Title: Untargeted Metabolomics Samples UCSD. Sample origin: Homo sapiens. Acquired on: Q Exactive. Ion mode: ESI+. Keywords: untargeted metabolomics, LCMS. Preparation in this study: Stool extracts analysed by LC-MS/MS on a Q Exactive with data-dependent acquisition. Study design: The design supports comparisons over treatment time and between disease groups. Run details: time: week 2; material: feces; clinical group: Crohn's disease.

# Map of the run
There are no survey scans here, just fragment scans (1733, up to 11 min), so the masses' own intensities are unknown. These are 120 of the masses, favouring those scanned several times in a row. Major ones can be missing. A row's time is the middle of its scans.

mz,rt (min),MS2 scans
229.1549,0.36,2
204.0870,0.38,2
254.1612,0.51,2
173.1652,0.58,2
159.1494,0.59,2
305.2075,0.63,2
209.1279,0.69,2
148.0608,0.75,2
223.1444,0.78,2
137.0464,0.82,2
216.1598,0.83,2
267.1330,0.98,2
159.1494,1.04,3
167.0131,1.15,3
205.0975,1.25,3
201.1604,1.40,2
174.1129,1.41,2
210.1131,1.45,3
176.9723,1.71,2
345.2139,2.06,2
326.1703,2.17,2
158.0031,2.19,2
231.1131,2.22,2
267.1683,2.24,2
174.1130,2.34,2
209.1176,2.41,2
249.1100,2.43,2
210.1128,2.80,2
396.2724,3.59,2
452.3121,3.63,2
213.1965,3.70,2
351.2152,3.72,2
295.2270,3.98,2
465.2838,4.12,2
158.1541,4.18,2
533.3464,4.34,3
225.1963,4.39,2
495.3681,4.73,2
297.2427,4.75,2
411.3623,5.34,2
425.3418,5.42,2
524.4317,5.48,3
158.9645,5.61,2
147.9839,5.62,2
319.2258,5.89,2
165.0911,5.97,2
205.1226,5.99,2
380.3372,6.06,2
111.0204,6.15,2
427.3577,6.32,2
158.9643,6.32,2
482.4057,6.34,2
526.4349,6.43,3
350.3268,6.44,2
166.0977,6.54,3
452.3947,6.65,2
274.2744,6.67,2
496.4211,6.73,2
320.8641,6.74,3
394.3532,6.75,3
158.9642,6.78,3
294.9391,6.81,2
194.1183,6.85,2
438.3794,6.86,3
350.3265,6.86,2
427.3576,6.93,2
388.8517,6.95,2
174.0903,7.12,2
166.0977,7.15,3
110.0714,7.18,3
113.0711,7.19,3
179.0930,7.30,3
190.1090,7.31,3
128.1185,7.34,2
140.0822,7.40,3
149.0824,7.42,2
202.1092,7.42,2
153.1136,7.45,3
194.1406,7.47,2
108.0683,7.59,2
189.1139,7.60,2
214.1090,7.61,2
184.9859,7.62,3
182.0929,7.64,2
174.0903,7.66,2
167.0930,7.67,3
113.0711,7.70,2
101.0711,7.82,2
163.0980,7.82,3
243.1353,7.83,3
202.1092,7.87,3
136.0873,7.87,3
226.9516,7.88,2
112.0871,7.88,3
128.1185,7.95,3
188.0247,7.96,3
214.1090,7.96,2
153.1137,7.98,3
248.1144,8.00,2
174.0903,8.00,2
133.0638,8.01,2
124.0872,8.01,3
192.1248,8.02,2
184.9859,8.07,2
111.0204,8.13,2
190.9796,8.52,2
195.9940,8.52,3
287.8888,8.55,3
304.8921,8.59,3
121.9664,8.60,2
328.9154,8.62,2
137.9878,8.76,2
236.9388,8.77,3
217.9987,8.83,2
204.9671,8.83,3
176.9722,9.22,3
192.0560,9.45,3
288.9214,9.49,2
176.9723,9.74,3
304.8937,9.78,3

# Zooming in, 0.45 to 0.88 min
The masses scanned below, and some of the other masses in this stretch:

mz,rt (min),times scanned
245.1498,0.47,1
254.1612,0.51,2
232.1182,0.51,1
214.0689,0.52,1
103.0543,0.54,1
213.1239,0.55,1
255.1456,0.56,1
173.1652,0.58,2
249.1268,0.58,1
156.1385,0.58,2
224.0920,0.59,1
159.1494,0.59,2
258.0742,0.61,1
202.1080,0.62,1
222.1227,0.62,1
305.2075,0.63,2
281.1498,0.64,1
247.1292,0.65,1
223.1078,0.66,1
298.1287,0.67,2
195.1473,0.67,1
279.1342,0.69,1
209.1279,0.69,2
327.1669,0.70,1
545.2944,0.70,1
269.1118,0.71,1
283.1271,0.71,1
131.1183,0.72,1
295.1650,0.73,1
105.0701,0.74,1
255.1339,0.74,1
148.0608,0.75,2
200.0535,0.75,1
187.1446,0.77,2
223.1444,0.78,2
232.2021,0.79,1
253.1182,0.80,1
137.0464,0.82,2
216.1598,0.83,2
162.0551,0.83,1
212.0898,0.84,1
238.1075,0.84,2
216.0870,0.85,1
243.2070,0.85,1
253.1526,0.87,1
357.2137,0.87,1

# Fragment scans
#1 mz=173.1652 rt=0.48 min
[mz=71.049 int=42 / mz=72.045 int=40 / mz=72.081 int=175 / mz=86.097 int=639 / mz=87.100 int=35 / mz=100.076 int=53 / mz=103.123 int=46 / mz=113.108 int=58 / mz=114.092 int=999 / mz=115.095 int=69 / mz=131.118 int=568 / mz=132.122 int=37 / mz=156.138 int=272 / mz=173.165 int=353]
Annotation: The ion is C9H21N2O+.
Peak assignments: m/z 71.049 C4H7O+ | m/z 72.081 C4H10N+ | m/z 86.097 C5H12N+ loss of C4H9NO | m/z 100.076 C5H10NO+ loss of C4H11N | m/z 103.123 C5H15N2+ loss of C4H6O | m/z 113.108 C6H13N2+ loss of C3H8O | m/z 114.092 C6H12NO+ loss of C3H9N | m/z 131.118 C6H15N2O+ loss of C3H6 | m/z 156.138 C9H18NO+ loss of NH3 | m/z 173.165 C9H21N2O+ (precursor)

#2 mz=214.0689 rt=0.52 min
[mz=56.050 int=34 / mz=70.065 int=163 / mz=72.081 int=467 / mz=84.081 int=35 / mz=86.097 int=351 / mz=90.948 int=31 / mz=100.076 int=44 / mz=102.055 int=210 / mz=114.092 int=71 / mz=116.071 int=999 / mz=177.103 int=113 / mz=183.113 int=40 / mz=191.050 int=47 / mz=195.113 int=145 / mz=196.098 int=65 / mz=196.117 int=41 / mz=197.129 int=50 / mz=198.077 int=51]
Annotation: Best ion formula, uncertain: C7H13NNaO5+. This ion alone may not settle the call.
Peak assignments: m/z 70.065 C4H8N+ | m/z 72.081 C4H10N+ | m/z 86.097 C5H12N+ | m/z 100.076 C5H10NO+ | m/z 102.055 C4H8NO2+ | m/z 116.071 C5H10NO2+ loss of C2H3NaO3

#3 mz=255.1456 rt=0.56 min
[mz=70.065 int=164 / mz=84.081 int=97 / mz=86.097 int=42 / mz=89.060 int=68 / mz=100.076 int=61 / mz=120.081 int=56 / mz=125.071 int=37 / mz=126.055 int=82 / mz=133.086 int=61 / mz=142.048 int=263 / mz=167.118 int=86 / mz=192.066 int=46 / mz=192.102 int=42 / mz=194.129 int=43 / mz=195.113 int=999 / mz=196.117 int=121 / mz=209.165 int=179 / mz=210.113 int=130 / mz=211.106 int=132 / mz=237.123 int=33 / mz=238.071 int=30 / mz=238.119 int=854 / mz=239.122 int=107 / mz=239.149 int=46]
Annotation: The ion is C11H19N4O3+.
Peak assignments: m/z 70.065 C4H8N+ | m/z 84.081 C5H10N+ | m/z 86.097 C5H12N+ | m/z 100.076 C5H10NO+ | m/z 120.081 C8H10N+ | m/z 126.055 C6H8NO2+ | m/z 167.118 C9H15N2O+ loss of C2H4N2O2 | m/z 194.129 C10H16N3O+ loss of CH3NO2 | m/z 195.113 C10H15N2O2+ loss of CH4N2O | m/z 238.119 C11H16N3O3+ loss of NH3

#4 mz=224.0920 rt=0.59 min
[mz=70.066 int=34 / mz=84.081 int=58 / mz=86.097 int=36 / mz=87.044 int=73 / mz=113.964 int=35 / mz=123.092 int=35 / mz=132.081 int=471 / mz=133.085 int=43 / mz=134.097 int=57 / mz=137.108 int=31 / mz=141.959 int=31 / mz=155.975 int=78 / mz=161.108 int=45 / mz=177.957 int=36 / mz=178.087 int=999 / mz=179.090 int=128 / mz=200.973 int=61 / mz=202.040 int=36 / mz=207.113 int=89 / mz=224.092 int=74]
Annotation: Likely formula C11H13NO4 ([M+H]+, ion C11H14NO4+). Likely class: Carboxylic acids and derivatives.
Peak assignments: m/z 84.081 C5H10N+ | m/z 87.044 C4H7O2+ | m/z 132.081 C9H10N+ loss of C2H4O4 | m/z 134.097 C9H12N+ loss of C2H2O4 | m/z 178.087 C10H12NO2+ loss of CH2O2 | m/z 224.092 C11H14NO4+ (precursor)

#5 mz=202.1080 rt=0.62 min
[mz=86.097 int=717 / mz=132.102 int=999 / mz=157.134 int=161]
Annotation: Likely formula C9H15NO4 ([M+H]+, ion C9H16NO4+).
Peak assignments: m/z 86.097 C5H12N+ | m/z 132.102 C6H14NO2+ loss of C3H2O2

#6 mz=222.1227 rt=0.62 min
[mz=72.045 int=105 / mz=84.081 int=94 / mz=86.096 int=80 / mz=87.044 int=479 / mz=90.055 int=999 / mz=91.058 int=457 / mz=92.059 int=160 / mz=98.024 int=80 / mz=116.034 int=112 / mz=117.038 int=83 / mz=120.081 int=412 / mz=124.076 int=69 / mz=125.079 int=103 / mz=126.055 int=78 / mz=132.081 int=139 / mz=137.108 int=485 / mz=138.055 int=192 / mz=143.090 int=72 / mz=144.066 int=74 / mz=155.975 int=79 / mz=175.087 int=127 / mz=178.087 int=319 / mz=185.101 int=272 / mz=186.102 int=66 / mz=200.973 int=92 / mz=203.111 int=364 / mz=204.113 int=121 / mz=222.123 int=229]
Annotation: The ion is C11H16N3O2+.
Peak assignments: m/z 72.045 C3H6NO+ | m/z 84.081 C5H10N+ | m/z 86.096 C5H12N+ | m/z 87.044 C4H7O2+ | m/z 90.055 C3H8NO2+ | m/z 98.024 C4H4NO2+ | m/z 120.081 C8H10N+ | m/z 124.076 C7H10NO+ loss of C4H6N2O | m/z 126.055 C6H8NO2+ loss of C5H8N2 | m/z 132.081 C9H10N+ loss of C2H6N2O2 | m/z 137.108 C8H13N2+ loss of C3H3NO2 | m/z 138.055 C7H8NO2+ loss of C4H8N2 | m/z 175.087 C10H11N2O+ loss of CH5NO | m/z 178.087 C10H12NO2+ loss of CH4N2 | m/z 222.123 C11H16N3O2+ (precursor)

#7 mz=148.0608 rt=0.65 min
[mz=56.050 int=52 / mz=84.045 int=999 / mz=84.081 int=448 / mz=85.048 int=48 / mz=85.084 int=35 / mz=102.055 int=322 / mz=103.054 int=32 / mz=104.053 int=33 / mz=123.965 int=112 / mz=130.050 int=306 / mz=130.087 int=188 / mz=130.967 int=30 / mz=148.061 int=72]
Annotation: [M+H]+ of C5H9NO4: glutamic acid, NC(CCC(=O)O)C(=O)O.
Structure candidates for C5H9NO4 [M+H]+, most likely first: glutamic acid, NC(CCC(=O)O)C(=O)O (98%) | something else (2%)
Peak assignments: m/z 56.050 C3H6N+ loss of C2H4O4 | m/z 84.045 C4H6NO+ loss of CH2O2 + H2O | m/z 102.055 C4H8NO2+ loss of CH2O2 | m/z 130.050 C5H8NO3+ loss of H2O | m/z 148.061 C5H10NO4+ (precursor)

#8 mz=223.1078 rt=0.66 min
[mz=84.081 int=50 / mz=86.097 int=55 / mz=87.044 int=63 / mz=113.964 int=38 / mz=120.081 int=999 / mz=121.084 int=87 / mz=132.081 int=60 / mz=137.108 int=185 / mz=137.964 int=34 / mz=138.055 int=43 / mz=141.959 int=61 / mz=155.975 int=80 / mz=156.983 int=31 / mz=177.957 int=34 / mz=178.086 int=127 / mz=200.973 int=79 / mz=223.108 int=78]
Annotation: Likely formula C11H14N2O3 ([M+H]+, ion C11H15N2O3+).
Peak assignments: m/z 84.081 C5H10N+ | m/z 86.097 C5H12N+ | m/z 87.044 C4H7O2+ | m/z 120.081 C8H10N+ | m/z 132.081 C9H10N+ loss of C2H5NO3 | m/z 137.108 C8H13N2+ loss of C3H2O3 | m/z 138.055 C7H8NO2+ loss of C4H7NO | m/z 178.086 C10H12NO2+ loss of CH3NO | m/z 223.108 C11H15N2O3+ (precursor)

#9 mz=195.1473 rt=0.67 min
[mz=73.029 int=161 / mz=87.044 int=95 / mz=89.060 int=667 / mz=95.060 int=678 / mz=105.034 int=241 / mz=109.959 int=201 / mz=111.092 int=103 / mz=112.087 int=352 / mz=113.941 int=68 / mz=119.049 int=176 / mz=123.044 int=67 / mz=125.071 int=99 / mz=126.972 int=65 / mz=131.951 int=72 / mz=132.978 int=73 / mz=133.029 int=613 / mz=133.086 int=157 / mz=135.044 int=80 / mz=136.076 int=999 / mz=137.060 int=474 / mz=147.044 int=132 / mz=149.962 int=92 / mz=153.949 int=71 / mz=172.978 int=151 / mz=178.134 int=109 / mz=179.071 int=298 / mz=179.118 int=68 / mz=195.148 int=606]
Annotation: The ion is C9H20N2NaO+. This ion alone may not settle the call. Some main peaks are unassigned, so the spectrum may be mixed.

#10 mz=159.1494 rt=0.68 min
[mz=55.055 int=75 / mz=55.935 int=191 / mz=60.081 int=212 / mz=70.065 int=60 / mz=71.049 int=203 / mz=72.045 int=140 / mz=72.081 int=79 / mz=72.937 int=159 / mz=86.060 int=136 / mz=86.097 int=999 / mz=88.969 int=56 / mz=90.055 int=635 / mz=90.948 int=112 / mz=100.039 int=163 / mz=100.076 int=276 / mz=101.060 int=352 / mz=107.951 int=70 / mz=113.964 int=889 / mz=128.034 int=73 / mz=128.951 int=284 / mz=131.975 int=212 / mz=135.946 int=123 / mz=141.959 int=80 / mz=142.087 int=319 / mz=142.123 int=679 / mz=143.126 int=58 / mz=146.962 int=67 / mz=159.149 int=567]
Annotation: Likely C3:0 Cadaverine, CCC(=O)NCCCCCN (C8H18N2O, [M+H]+). Some main peaks are unassigned, so the spectrum may be mixed.

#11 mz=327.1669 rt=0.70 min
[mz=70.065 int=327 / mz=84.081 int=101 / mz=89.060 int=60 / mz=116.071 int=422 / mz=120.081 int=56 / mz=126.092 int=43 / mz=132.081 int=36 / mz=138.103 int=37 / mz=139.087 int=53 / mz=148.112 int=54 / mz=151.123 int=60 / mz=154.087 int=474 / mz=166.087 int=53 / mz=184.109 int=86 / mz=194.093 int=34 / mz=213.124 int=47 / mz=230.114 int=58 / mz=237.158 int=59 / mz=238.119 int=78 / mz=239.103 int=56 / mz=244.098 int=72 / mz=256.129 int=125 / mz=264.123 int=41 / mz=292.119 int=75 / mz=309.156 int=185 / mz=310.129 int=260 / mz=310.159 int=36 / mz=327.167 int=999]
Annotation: Likely formula C14H22N4O5 ([M+H]+, ion C14H23N4O5+).
Structure candidates for C14H22N4O5 [M+H]+, most likely first: Asn-Pro-Pro, NC(=O)CC(N)C(=O)N1CCCC1C(=O)N1CCCC1C(=O)O (18%) | Pro-Asn-Pro, NC(=O)CC(NC(=O)C1CCCN1)C(=O)N1CCCC1C(=O)O (8%) | something else (74%)
Peak assignments: m/z 70.065 C4H8N+ | m/z 84.081 C5H10N+ | m/z 89.060 C4H9O2+ | m/z 116.071 C5H10NO2+ | m/z 120.081 C8H10N+ | m/z 126.092 C7H12NO+ | m/z 132.081 C9H10N+ | m/z 138.103 C7H12N3+ | m/z 139.087 C7H11N2O+ | m/z 148.112 C10H14N+ | m/z 151.123 C9H15N2+ | m/z 154.087 C8H12NO2+ | m/z 166.087 C9H12NO2+ | m/z 184.109 C8H14N3O2+ | m/z 194.093 C9H12N3O2+ | m/z 213.124 C10H17N2O3+ | m/z 230.114 C9H16N3O4+ loss of C5H7NO | m/z 238.119 C11H16N3O3+ loss of C3H7NO2 | m/z 239.103 C11H15N2O4+ loss of C3H8N2O | m/z 256.129 C11H18N3O4+ loss of C3H5NO | m/z 309.156 C14H21N4O4+ loss of H2O | m/z 327.167 C14H23N4O5+ (precursor)

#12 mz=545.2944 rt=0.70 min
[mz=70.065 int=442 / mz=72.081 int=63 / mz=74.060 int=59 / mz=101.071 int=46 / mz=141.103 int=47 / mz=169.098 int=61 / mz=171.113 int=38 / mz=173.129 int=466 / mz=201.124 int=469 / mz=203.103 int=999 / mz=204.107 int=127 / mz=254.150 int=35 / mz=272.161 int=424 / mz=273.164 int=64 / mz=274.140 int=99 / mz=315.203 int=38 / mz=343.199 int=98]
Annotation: Likely formula C23H40N6O9 ([M+H]+, ion C23H41N6O9+).
Structure candidates for C23H40N6O9 [M+H]+, most likely first: CC(NC(=O)C(NC(=O)C(N)C(C)O)C(C)C)C(=O)NC(C)C(=O)N1CCCC1C(=O)NC(CO)C(=O)O (46%) | something else (54%)
Peak assignments: m/z 70.065 C4H8N+ | m/z 72.081 C4H10N+ | m/z 74.060 C3H8NO+ | m/z 101.071 C4H9N2O+ | m/z 141.103 C7H13N2O+ | m/z 169.098 C8H13N2O2+ | m/z 173.129 C8H17N2O2+ | m/z 201.124 C9H17N2O3+ | m/z 203.103 C8H15N2O4+ | m/z 272.161 C12H22N3O4+ | m/z 274.140 C11H20N3O5+ | m/z 343.199 C15H27N4O5+

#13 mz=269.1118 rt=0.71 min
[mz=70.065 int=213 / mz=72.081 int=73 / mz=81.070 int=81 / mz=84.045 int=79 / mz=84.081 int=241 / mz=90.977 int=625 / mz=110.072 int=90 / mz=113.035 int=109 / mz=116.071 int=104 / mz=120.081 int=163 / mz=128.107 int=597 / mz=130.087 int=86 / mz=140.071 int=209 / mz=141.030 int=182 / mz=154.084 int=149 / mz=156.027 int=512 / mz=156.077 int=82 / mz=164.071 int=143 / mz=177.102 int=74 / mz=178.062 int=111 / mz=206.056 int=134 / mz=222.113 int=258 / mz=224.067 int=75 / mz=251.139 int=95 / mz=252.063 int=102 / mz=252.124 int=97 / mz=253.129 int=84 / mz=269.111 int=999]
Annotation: Likely formula C10H18N2O5 ([M+Na]+, ion C10H18N2NaO5+). This scan alone may not settle the call.
Peak assignments: m/z 70.065 C4H8N+ | m/z 72.081 C4H10N+ | m/z 81.070 C6H9+ | m/z 84.045 C4H6NO+ | m/z 84.081 C5H10N+ | m/z 113.035 C4H5N2O2+ | m/z 116.071 C5H10NO2+ | m/z 120.081 C8H10N+ | m/z 128.107 C7H14NO+ | m/z 130.087 C6H12NO2+ | m/z 140.071 C7H10NO2+ | m/z 141.030 C5H5N2O3+ | m/z 154.084 C6H13NNaO2+ | m/z 156.027 C4H7NNaO4+ | m/z 164.071 C9H10NO2+ | m/z 177.102 C10H13N2O+ | m/z 269.111 C10H18N2NaO5+ (precursor)

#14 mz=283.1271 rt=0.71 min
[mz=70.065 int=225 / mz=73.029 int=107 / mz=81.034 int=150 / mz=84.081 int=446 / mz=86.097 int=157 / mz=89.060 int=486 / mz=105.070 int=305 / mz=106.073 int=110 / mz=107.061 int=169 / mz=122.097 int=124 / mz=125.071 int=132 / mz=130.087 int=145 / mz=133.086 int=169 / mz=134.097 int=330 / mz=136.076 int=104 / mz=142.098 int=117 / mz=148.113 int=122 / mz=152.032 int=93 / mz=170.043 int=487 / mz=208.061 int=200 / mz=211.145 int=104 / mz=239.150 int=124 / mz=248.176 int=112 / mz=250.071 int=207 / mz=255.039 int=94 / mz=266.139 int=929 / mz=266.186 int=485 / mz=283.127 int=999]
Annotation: Likely formula C11H20N2O5 ([M+Na]+, ion C11H20N2NaO5+). This scan alone may not settle the call.
Peak assignments: m/z 70.065 C4H8N+ | m/z 73.029 C3H5O2+ | m/z 81.034 C5H5O+ | m/z 84.081 C5H10N+ | m/z 86.097 C5H12N+ | m/z 89.060 C4H9O2+ | m/z 105.070 C8H9+ | m/z 107.061 C6H7N2+ | m/z 122.097 C8H12N+ | m/z 125.071 C6H9N2O+ | m/z 130.087 C6H12NO2+ | m/z 133.086 C6H13O3+ | m/z 134.097 C9H12N+ | m/z 136.076 C8H10NO+ | m/z 148.113 C10H14N+ | m/z 152.032 C5H7NNaO3+ | m/z 170.043 C5H9NNaO4+ | m/z 283.127 C11H20N2NaO5+ (precursor)

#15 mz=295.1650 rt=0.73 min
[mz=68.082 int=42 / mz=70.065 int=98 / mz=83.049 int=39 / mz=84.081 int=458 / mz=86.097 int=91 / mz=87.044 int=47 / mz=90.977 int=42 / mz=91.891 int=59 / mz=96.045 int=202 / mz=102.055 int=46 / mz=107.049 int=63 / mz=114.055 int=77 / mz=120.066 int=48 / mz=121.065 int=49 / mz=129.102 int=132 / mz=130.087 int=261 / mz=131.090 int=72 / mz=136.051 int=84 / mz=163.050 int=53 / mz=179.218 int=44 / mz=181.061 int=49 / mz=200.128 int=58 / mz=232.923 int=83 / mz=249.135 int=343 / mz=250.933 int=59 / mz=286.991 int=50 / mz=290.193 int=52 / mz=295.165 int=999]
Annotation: Best ion formula, uncertain: C15H23N2O4+. This scan alone may not settle the call.
Peak assignments: m/z 70.065 C4H8N+ | m/z 83.049 C5H7O+ | m/z 84.081 C5H10N+ | m/z 86.097 C5H12N+ | m/z 87.044 C4H7O2+ | m/z 96.045 C5H6NO+ | m/z 102.055 C4H8NO2+ | m/z 107.049 C7H7O+ | m/z 114.055 C5H8NO2+ | m/z 120.066 C4H10NO3+ | m/z 121.065 C8H9O+ | m/z 129.102 C6H13N2O+ | m/z 130.087 C6H12NO2+ | m/z 163.050 C8H7N2O2+ | m/z 181.061 C8H9N2O3+ | m/z 200.128 C10H18NO3+ loss of C5H5NO | m/z 295.165 C15H23N2O4+ (precursor)

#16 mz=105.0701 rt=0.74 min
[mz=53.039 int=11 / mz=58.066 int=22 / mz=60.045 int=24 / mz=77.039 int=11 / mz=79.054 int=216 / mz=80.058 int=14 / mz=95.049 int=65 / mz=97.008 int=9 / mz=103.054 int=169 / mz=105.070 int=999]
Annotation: The ion is C8H9+.

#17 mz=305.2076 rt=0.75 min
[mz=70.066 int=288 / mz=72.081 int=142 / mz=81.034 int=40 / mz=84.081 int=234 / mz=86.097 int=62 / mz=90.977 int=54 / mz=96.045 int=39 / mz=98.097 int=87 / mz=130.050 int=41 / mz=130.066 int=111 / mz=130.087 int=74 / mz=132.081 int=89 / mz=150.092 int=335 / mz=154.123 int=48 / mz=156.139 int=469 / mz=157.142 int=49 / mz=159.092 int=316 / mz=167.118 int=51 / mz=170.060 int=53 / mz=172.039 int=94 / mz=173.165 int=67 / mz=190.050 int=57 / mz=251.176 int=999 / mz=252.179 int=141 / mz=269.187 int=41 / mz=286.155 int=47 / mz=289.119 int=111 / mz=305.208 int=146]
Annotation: Level 4: C14H28N2O5 | [M+H]+.
Peak assignments: m/z 70.066 C4H8N+ | m/z 72.081 C4H10N+ | m/z 84.081 C5H10N+ | m/z 86.097 C5H12N+ | m/z 98.097 C6H12N+ | m/z 130.050 C5H8NO3+ | m/z 130.066 C9H8N+ | m/z 130.087 C6H12NO2+ | m/z 132.081 C9H10N+ | m/z 150.092 C9H12NO+ | m/z 154.123 C9H16NO+ | m/z 156.139 C9H18NO+ | m/z 159.092 C10H11N2+ | m/z 167.118 C9H15N2O+ | m/z 173.165 C9H21N2O+ | m/z 251.176 C14H23N2O2+ loss of 3 H2O | m/z 269.187 C14H25N2O3+ loss of 2 H2O | m/z 305.208 C14H29N2O5+ (precursor)

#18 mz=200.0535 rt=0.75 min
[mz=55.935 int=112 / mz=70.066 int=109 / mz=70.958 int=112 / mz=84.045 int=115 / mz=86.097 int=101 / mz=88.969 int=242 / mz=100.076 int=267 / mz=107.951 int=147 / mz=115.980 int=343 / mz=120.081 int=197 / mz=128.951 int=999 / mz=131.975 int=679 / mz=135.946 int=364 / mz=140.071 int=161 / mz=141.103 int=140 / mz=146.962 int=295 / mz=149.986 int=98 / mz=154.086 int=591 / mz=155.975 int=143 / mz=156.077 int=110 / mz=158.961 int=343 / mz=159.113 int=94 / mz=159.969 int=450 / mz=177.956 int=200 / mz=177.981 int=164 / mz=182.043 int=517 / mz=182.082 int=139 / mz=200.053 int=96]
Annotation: Precursor loses H2O to 182.043. Low-mass fragments fit 100.076 C5H10NO+, 84.045 C4H6NO+, 70.066 C4H8N+. Formula: undetermined. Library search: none.

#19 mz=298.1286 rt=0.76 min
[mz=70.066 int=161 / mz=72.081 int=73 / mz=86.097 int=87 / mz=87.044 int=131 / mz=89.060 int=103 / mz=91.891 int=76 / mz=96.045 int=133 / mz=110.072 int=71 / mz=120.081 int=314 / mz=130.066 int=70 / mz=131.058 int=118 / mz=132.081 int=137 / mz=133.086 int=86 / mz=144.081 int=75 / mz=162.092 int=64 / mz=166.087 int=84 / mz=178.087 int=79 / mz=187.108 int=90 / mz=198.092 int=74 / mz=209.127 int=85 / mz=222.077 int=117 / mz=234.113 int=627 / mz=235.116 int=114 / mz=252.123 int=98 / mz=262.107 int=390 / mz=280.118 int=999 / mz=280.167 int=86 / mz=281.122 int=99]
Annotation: Likely formula C14H19NO6 ([M+H]+, ion C14H20NO6+).
Structure candidates for C14H19NO6 [M+H]+, most likely first: O=C(O)C(Cc1ccccc1)NCC1(O)OCC(O)C1O (24%) | O=C(O)C(Cc1ccccc1)NCC(=O)C(O)C(O)CO (19%) | something else (57%)
Peak assignments: m/z 70.066 C4H8N+ | m/z 72.081 C4H10N+ | m/z 86.097 C5H12N+ | m/z 87.044 C4H7O2+ | m/z 89.060 C4H9O2+ | m/z 96.045 C5H6NO+ | m/z 120.081 C8H10N+ | m/z 130.066 C9H8N+ | m/z 132.081 C9H10N+ | m/z 133.086 C6H13O3+ | m/z 144.081 C10H10N+ | m/z 162.092 C10H12NO+ | m/z 166.087 C9H12NO2+ | m/z 178.087 C10H12NO2+ | m/z 198.092 C13H12NO+ | m/z 222.077 C11H12NO4+ loss of C3H8O2 | m/z 234.113 C13H16NO3+ loss of CH2O2 + H2O | m/z 252.123 C13H18NO4+ loss of CH2O2 | m/z 262.107 C14H16NO4+ loss of 2 H2O | m/z 280.118 C14H18NO5+ loss of H2O

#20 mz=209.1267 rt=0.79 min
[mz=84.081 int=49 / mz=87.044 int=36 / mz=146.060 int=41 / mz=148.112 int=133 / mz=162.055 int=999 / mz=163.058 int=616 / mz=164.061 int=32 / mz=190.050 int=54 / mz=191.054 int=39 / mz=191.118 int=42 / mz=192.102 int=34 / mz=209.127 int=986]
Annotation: The ion is C9H18N2NaO2+. This ion alone may not settle the call. Some main peaks are unassigned, so the spectrum may be mixed.

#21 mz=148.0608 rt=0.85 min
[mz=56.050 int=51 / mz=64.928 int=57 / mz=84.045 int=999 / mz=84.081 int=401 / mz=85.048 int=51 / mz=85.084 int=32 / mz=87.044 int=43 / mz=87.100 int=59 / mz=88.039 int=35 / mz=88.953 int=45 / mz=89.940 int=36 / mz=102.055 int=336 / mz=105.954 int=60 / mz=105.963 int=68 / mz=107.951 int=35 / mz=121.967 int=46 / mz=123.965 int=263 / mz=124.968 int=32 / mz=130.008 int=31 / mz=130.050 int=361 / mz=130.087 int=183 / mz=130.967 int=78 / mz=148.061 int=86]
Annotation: [M+H]+ of C5H9NO4: glutamic acid, NC(CCC(=O)O)C(=O)O. Likely class: Carboxylic acids and derivatives.
Structure candidates for C5H9NO4 [M+H]+, most likely first: glutamic acid, NC(CCC(=O)O)C(=O)O (95%) | something else (5%)
Peak assignments: m/z 56.050 C3H6N+ loss of C2H4O4 | m/z 84.045 C4H6NO+ loss of CH2O2 + H2O | m/z 87.044 C4H7O2+ loss of CH3NO2 | m/z 102.055 C4H8NO2+ loss of CH2O2 | m/z 130.050 C5H8NO3+ loss of H2O | m/z 148.061 C5H10NO4+ (precursor)

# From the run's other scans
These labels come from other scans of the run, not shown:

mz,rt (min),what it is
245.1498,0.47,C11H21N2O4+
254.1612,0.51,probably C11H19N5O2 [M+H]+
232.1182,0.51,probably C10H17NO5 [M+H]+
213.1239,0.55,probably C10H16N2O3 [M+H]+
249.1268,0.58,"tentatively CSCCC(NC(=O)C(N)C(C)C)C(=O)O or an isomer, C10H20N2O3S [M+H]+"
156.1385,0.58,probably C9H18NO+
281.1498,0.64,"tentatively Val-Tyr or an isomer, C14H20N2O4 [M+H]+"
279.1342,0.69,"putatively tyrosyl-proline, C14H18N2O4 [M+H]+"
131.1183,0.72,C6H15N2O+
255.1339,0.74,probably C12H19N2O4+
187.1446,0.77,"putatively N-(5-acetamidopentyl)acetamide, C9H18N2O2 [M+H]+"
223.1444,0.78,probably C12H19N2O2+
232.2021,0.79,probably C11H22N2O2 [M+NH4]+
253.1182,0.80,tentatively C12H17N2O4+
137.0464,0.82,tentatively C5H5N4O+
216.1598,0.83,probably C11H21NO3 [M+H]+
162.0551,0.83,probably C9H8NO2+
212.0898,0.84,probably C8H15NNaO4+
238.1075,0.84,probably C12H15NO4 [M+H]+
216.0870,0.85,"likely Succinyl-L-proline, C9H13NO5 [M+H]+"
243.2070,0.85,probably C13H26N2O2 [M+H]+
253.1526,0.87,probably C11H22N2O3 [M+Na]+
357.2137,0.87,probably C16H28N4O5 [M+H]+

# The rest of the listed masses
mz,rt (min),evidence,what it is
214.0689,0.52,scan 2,tentatively C7H13NNaO5+
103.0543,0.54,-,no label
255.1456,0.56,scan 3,C11H19N4O3+
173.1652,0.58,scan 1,C9H21N2O+
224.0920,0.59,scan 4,probably C11H13NO4 [M+H]+
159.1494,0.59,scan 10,"likely C3:0 Cadaverine, C8H18N2O [M+H]+ (the spectrum may be mixed)"
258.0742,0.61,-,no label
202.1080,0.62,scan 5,probably C9H15NO4 [M+H]+
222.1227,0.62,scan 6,C11H16N3O2+
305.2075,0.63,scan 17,probably C14H28N2O5 [M+H]+
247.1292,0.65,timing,probably [M+H]+ of the molecule that gives 269.1118 (C10H18N2O5)
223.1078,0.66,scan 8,probably C11H14N2O3 [M+H]+
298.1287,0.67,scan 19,probably C14H19NO6 [M+H]+
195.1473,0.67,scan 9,probably C9H20N2NaO+ (the spectrum may be mixed)
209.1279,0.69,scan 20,probably C9H18N2NaO2+ (the spectrum may be mixed)
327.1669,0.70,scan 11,probably C14H22N4O5 [M+H]+
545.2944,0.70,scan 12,probably C23H40N6O9 [M+H]+
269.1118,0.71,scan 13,probably C10H18N2O5 [M+Na]+
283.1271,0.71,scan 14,probably C11H20N2O5 [M+Na]+
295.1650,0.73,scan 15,tentatively C15H23N2O4+
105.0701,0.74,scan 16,probably C8H9+
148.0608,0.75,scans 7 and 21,"glutamic acid, C5H9NO4 [M+H]+"
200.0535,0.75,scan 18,no label

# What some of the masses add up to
- At 0.71 min, 2 masses probably come from one molecule, C10H18N2O5: 269.1118 [M+Na]+ and 247.1292 [M+H]+.